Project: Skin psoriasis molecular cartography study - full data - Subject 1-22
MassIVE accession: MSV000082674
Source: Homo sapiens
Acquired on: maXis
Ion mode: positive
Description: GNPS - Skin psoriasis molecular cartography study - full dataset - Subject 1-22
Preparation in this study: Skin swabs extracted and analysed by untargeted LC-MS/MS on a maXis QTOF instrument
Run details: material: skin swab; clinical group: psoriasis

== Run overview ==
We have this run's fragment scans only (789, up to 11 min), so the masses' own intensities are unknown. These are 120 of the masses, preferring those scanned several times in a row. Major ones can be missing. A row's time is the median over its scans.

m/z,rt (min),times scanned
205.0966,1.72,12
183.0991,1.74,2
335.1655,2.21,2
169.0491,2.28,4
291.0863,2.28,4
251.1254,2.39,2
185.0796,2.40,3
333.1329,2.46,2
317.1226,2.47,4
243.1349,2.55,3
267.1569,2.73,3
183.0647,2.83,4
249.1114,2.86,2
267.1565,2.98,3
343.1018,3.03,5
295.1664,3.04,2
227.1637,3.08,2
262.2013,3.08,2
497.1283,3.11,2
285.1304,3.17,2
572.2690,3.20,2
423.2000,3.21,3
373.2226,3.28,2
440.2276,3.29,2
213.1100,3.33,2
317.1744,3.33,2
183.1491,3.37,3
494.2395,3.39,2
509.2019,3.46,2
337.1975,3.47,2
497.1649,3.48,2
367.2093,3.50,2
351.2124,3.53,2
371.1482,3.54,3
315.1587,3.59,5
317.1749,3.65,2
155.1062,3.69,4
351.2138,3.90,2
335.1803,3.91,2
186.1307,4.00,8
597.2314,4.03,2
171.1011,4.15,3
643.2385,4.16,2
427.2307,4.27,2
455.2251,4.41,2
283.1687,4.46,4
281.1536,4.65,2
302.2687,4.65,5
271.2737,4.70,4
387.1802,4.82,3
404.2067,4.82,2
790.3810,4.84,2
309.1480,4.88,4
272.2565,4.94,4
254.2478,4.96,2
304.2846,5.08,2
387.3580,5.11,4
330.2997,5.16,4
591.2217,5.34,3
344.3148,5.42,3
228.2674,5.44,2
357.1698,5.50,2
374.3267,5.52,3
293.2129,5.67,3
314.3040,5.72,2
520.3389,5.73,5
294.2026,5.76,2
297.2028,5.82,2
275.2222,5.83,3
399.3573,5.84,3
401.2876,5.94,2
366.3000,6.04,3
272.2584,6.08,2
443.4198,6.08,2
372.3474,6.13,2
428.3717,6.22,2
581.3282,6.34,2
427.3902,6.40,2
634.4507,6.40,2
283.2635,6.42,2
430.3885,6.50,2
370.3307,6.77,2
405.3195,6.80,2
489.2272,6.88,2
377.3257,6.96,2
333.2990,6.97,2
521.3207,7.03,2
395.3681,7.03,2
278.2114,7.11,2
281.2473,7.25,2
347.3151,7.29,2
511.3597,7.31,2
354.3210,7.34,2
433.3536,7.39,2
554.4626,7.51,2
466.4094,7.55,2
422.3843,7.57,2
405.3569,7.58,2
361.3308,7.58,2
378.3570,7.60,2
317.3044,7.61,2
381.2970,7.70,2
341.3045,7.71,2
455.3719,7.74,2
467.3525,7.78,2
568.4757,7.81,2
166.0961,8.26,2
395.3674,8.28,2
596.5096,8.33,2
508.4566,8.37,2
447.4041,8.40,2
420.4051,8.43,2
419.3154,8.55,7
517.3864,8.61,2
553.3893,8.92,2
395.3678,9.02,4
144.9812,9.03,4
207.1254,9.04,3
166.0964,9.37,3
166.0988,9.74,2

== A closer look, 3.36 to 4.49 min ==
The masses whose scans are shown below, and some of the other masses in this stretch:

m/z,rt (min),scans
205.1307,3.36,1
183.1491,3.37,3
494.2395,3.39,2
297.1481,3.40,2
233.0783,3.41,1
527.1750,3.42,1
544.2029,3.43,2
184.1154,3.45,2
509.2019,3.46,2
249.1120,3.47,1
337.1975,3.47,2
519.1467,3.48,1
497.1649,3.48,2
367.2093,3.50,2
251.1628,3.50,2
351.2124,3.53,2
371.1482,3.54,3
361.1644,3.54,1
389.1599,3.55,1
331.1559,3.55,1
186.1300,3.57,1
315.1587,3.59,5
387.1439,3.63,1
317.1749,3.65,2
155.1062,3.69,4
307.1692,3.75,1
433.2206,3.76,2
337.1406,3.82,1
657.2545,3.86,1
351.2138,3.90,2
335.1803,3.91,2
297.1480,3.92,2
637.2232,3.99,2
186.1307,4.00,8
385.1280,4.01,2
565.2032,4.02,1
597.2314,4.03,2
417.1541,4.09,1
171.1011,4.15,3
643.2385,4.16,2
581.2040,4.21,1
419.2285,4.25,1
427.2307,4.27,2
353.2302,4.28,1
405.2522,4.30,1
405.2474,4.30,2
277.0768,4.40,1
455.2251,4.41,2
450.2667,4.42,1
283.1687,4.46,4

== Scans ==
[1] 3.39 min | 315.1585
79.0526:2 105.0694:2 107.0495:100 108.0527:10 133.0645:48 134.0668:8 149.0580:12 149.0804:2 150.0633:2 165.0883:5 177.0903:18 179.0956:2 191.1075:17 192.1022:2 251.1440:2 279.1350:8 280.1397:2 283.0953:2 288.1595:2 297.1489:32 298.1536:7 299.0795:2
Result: The ion is C19H23O4+. Possibly formed in the source. Estimated probability 1.00.
Assigned peaks: m/z 107.0495 C7H7O+; m/z 133.0645 C9H9O+ (loss of C10H14O3); m/z 177.0903 C11H13O2+ (loss of C8H10O2); m/z 191.1075 C12H15O2+ (loss of C7H8O2); m/z 297.1489 C19H21O3+ (loss of H2O)

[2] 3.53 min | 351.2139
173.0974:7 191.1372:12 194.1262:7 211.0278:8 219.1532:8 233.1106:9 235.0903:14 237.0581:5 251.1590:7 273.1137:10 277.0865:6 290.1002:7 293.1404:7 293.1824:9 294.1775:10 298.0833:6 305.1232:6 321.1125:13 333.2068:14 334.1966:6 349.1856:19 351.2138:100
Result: Tentative composition C20H31O5+. A better scan would help confirm this.

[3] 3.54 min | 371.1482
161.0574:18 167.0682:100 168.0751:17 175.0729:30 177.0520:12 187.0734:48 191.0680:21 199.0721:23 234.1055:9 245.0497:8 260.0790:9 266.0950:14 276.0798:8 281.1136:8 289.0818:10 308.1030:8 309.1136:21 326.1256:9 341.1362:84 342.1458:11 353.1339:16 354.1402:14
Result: The ion is C21H23O6+. Some main peaks are unassigned, so the spectrum may be mixed.

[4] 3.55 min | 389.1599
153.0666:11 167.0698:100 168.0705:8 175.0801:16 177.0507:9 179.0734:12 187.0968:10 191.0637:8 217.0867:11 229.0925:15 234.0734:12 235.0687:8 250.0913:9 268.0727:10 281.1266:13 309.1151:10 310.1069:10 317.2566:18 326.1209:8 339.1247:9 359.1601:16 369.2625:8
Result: C21H25O7+; most likely C21H24O7 as [M+H]+. No structure assigned. Estimated probability 0.83.
Assigned peaks: m/z 167.0698 C9H11O3+; m/z 187.0968 C9H15O4+; m/z 217.0867 C13H13O3+ (loss of C8H12O4); m/z 339.1247 C20H19O5+
Possible structures for C21H24O7 [M+H]+ (probability): Medioresil, COc1cc(C2OCC3C(c4cc(OC)c(O)c(OC)c4)OCC23)ccc1O (22%); not listed (78%)

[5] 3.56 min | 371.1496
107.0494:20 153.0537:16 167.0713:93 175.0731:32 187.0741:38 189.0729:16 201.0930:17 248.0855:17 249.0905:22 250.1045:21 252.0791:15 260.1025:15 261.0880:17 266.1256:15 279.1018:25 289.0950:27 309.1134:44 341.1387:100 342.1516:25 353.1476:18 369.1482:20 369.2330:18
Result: Tentative composition C21H23O6+.

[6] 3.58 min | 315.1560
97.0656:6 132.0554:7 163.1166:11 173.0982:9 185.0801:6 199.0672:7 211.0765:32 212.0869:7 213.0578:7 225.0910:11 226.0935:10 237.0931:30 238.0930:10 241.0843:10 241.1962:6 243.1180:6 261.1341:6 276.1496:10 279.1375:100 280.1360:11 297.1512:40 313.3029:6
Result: Tentative composition C17H24NaO4+.

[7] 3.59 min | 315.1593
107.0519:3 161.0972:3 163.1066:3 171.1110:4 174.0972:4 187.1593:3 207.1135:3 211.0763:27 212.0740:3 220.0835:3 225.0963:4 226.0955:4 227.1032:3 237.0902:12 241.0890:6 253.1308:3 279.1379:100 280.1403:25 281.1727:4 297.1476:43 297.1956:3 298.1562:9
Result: [M+H]+ of C19H22O4; a weak lead is Oc1ccc2cc1Oc1ccc(cc1)CCC(O)CC(O)CC2 or something close to it. Estimated probability 0.50.
Assigned peaks: m/z 211.0763 C14H11O2+ (loss of C5H12O2); m/z 237.0902 C16H13O2+; m/z 279.1379 C19H19O2+ (loss of 2 H2O); m/z 297.1476 C19H21O3+ (loss of H2O)
Possible structures for C19H22O4 [M+H]+ (probability): Oc1ccc2cc1Oc1ccc(cc1)CCC(O)CC(O)CC2 (18%); Oc1ccc2cc1Oc1ccc(cc1)CCCCC(O)C(O)C2 (in silico) (4%); Oc1ccc2cc1Oc1ccc(cc1)C(O)CCCC(O)CC2 (4%); Oc1ccc2cc1Oc1ccc(cc1)C(O)CC(O)CCCC2 (3%); not listed (71%)

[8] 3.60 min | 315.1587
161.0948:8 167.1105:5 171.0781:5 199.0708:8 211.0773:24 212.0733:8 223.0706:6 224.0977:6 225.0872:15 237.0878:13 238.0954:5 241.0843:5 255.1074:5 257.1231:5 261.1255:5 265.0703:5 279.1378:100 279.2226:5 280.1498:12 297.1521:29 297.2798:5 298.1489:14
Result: The ion is C19H23O4+. A better scan would help confirm this.

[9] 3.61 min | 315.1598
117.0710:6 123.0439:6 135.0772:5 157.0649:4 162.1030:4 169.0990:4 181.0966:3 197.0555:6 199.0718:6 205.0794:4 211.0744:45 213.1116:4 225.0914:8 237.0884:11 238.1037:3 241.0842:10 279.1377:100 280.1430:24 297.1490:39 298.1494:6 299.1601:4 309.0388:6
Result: [M+H]+ of C19H22O4; a weak lead is Oc1ccc2cc1Oc1ccc(cc1)CCC(O)CC(O)CC2 or something close to it. Estimated probability 0.50.
Assigned peaks: m/z 117.0710 C9H9+ (loss of C10H14O4); m/z 123.0439 C7H7O2+ (loss of C12H16O2); m/z 157.0649 C11H9O+ (loss of C8H14O3); m/z 211.0744 C14H11O2+ (loss of C5H12O2); m/z 225.0914 C15H13O2+ (loss of C4H10O2); m/z 241.0842 C15H13O3+ (loss of C4H10O); m/z 279.1377 C19H19O2+ (loss of 2 H2O); m/z 297.1490 C19H21O3+ (loss of H2O)
Possible structures for C19H22O4 [M+H]+ (probability): Oc1ccc2cc1Oc1ccc(cc1)CCC(O)CC(O)CC2 (18%); Oc1ccc2cc1Oc1ccc(cc1)CCCCC(O)C(O)C2 (in silico) (4%); Oc1ccc2cc1Oc1ccc(cc1)C(O)CCCC(O)CC2 (4%); Oc1ccc2cc1Oc1ccc(cc1)C(O)CC(O)CCCC2 (3%); not listed (71%)

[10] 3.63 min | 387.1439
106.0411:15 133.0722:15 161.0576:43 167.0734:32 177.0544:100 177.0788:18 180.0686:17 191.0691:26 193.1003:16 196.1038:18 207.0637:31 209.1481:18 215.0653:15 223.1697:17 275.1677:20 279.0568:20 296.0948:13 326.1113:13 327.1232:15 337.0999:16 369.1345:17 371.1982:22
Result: The ion is C21H23O7+. A better scan would help confirm this. Some main peaks are unassigned, so the spectrum may be mixed.

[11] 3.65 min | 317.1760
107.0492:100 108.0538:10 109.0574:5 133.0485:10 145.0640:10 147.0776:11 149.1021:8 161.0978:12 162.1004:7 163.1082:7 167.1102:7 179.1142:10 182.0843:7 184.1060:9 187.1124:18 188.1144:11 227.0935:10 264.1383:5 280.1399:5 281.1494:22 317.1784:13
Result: C19H25O4+; most likely C19H24O4 as [M+H]+. No structure assigned. A better scan would help confirm this. Estimated probability 0.77.
Assigned peaks: m/z 107.0492 C7H7O+; m/z 133.0485 C5H9O4+ (loss of C14H16); m/z 145.0640 C10H9O+ (loss of C9H16O3); m/z 187.1124 C13H15O+ (loss of C6H10O3)

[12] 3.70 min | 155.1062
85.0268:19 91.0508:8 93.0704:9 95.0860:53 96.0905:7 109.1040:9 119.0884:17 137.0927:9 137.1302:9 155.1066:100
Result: The ion is C9H15O2+. A better scan would help confirm this.

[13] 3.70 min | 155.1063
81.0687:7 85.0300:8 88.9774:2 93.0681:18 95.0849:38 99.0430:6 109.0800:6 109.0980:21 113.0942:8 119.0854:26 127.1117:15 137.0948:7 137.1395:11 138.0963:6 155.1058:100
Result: C9H15O2+; most likely C9H14O2 as [M+H]+. No structure assigned. A better scan would help confirm this. Estimated probability 0.86.
Assigned peaks: m/z 81.0687 C6H9+ (loss of C3H6O2); m/z 95.0849 C7H11+ (loss of C2H4O2); m/z 99.0430 C5H7O2+ (loss of C4H8); m/z 119.0854 C9H11+ (loss of 2 H2O); m/z 127.1117 C8H15O+ (loss of CO); m/z 137.0948 C9H13O+ (loss of H2O); m/z 155.1058 precursor
Possible structures for C9H14O2 [M+H]+ (probability): 5-pent-1-enyloxolan-2-one, CCCC=CC1CCC(=O)O1 (13%); 5-(3-methylbut-1-enyl)oxolan-2-one, CC(C)C=CC1CCC(=O)O1 (4%); not listed (83%)

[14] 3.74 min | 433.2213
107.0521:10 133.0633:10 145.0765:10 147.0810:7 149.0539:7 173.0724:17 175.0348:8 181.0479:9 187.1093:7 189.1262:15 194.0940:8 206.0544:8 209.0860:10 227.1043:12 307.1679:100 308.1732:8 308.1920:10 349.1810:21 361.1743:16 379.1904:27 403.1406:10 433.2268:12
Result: Tentative composition C24H33O7+. A better scan would help confirm this. Estimated probability 0.80.
Assigned peaks: m/z 147.0810 C10H11O+; m/z 189.1262 C13H17O+; m/z 307.1679 C21H23O2+; m/z 349.1810 C23H25O3+; m/z 379.1904 C24H27O4+ (loss of 3 H2O); m/z 433.2268 precursor

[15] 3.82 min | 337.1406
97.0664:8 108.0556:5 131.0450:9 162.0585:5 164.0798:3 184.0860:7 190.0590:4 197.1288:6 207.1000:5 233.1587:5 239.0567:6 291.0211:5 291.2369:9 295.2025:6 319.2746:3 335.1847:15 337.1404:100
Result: The ion is C19H22NaO4+. Another ion of the same compound would help confirm this.

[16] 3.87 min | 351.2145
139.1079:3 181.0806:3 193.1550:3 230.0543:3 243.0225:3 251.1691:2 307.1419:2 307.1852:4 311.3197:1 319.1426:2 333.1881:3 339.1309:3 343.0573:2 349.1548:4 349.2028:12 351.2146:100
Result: Tentative composition C20H31O5+. A better scan would help confirm this.

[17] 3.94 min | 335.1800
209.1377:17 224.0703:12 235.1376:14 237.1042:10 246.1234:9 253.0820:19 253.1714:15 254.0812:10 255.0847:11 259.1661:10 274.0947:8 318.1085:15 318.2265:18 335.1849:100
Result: Tentative composition C17H28NaO5+. Another ion of the same compound would help confirm this.

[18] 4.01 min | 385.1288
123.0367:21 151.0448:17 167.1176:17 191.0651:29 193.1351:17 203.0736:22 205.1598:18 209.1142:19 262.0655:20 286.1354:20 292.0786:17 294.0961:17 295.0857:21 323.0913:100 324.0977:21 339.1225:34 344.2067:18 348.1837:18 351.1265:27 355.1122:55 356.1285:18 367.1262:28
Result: Tentative composition C21H21O7+. A better scan would help confirm this. Some main peaks are unassigned, so the spectrum may be mixed.

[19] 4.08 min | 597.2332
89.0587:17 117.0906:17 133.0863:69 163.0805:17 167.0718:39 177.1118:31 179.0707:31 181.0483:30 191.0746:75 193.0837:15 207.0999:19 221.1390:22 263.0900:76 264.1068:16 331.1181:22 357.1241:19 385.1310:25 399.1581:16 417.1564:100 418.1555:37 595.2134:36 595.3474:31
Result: Tentative composition C32H37O11+. Estimated probability 0.57.
Assigned peaks: m/z 89.0587 C4H9O2+; m/z 117.0906 C6H13O2+; m/z 133.0863 C6H13O3+; m/z 177.1118 C8H17O4+; m/z 179.0707 C10H11O3+; m/z 181.0483 C9H9O4+; m/z 207.0999 C12H15O3+; m/z 221.1390 C10H21O5+; m/z 263.0900 C14H15O5+; m/z 331.1181 C18H19O6+; m/z 399.1581 C26H23O4+ (loss of C6H14O7); m/z 417.1564 C22H25O8+ (loss of C10H12O3); m/z 418.1555 C29H22O3+•

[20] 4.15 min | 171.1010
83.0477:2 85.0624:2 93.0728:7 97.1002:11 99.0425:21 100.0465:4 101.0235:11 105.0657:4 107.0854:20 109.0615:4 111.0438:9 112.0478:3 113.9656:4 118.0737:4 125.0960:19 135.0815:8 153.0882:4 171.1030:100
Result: Neutral losses: CH2O2 to 125.0960, CH2O2 + H2O to 107.0854, C2H2O3 to 97.1002. Fragments with one fitting formula: 107.0854 C8H11+, 101.0235 C4H5O3+, 97.1002 C7H13+.

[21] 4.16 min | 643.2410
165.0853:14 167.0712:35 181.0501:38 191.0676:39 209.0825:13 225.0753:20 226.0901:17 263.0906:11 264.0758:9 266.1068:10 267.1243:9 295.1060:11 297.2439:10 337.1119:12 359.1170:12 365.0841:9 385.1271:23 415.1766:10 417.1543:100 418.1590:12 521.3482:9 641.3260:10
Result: C33H39O13+; most likely C33H38O13 as [M+H]+. No structure assigned. A better scan would help confirm this. Estimated probability 0.77.
Assigned peaks: m/z 167.0712 C9H11O3+; m/z 181.0501 C9H9O4+; m/z 225.0753 C11H13O5+; m/z 263.0906 C14H15O5+; m/z 266.1068 C21H14+•; m/z 267.1243 C14H19O5+; m/z 337.1119 C13H21O10+; m/z 359.1170 C12H23O12+; m/z 365.0841 C17H17O9+; m/z 385.1271 C21H21O7+; m/z 415.1766 C23H27O7+; m/z 417.1543 C22H25O8+

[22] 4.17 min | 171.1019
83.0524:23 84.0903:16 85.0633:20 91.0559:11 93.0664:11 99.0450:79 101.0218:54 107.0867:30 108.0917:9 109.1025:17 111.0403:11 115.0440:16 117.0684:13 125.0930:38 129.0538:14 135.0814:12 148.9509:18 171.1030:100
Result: Neutral losses: 2 H2O to 135.0814, C3H6 to 129.0538, CH2O2 + H2O to 107.0867. Fragments with one fitting formula: 107.0867 C8H11+, 99.0450 C5H7O2+.

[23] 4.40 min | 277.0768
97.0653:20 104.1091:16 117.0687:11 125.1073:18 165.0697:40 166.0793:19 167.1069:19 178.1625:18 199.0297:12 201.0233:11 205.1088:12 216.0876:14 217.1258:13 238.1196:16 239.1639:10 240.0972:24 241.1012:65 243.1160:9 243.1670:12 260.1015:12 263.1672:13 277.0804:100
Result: Neutral losses: HCl to 241.1012, C6H6 to 199.0297.

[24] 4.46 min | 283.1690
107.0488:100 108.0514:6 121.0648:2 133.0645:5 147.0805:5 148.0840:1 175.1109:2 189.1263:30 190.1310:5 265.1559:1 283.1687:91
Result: The ion is C19H23O2+. Estimated probability 1.00.
Assigned peaks: m/z 107.0488 C7H7O+ (loss of C12H16O); m/z 133.0645 C9H9O+ (loss of C10H14O); m/z 147.0805 C10H11O+ (loss of C9H12O); m/z 189.1263 C13H17O+ (loss of C6H6O); m/z 283.1687 precursor
Possible structures for C19H24O3 [M+H-H2O]+ (probability): Centrolobol, Oc1ccc(CCCCC(O)CCc2ccc(O)cc2)cc1 (10%); not listed (90%)

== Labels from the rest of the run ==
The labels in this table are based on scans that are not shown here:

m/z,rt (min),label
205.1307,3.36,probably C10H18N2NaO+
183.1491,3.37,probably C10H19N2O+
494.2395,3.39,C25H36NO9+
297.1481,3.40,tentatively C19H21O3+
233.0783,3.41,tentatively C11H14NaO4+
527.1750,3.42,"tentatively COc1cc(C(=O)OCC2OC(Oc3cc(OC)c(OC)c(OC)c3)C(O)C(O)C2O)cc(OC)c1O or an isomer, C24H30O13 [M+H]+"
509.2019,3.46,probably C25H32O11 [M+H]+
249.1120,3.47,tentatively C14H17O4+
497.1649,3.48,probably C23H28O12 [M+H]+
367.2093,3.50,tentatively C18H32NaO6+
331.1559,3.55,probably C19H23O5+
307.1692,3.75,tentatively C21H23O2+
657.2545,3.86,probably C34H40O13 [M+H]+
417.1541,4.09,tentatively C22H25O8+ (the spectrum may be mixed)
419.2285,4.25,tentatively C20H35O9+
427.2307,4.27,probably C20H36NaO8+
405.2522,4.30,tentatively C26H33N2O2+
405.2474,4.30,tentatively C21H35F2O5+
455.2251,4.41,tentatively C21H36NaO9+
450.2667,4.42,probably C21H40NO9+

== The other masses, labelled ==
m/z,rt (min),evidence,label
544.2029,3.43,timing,probably [M+NH4]+ of the molecule that gives 527.1750 (C24H30O13)
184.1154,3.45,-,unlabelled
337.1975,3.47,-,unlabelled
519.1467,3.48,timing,probably [M+Na]+ of the molecule that gives 497.1649 (C23H28O12)
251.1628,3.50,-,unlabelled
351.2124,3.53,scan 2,tentatively C20H31O5+
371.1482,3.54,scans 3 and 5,probably C21H23O6+ (the spectrum may be mixed)
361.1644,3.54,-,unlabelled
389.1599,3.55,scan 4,probably C21H24O7 [M+H]+
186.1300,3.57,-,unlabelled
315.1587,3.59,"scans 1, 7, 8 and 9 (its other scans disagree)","tentatively Oc1ccc2cc1Oc1ccc(cc1)CCC(O)CC(O)CC2 or an isomer, C19H22O4 [M+H]+"
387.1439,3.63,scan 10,probably C21H23O7+ (the spectrum may be mixed)
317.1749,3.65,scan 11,probably C19H24O4 [M+H]+
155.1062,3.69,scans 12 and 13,probably C9H14O2 [M+H]+
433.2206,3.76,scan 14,tentatively C24H33O7+
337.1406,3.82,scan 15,probably C19H22NaO4+
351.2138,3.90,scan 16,tentatively C20H31O5+
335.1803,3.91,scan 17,tentatively C17H28NaO5+
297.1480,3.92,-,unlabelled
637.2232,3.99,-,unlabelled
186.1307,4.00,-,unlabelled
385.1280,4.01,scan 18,tentatively C21H21O7+ (the spectrum may be mixed)
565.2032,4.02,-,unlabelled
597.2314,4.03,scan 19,tentatively C32H37O11+
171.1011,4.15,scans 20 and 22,unlabelled
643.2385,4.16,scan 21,probably C33H38O13 [M+H]+
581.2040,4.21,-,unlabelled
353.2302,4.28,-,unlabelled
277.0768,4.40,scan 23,unlabelled
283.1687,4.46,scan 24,C19H23O2+

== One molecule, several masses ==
- At 3.42 min, 2 masses probably come from one molecule, tentatively COc1cc(C(=O)OCC2OC(Oc3cc(OC)c(OC)c(OC)c3)C(O)C(O)C2O)cc(OC)c1O or an isomer (C24H30O13): 527.1750 [M+H]+ and 544.2029 [M+NH4]+.
- At 3.48 min, 2 masses probably come from one molecule, C23H28O12: 497.1649 [M+H]+ and 519.1467 [M+Na]+.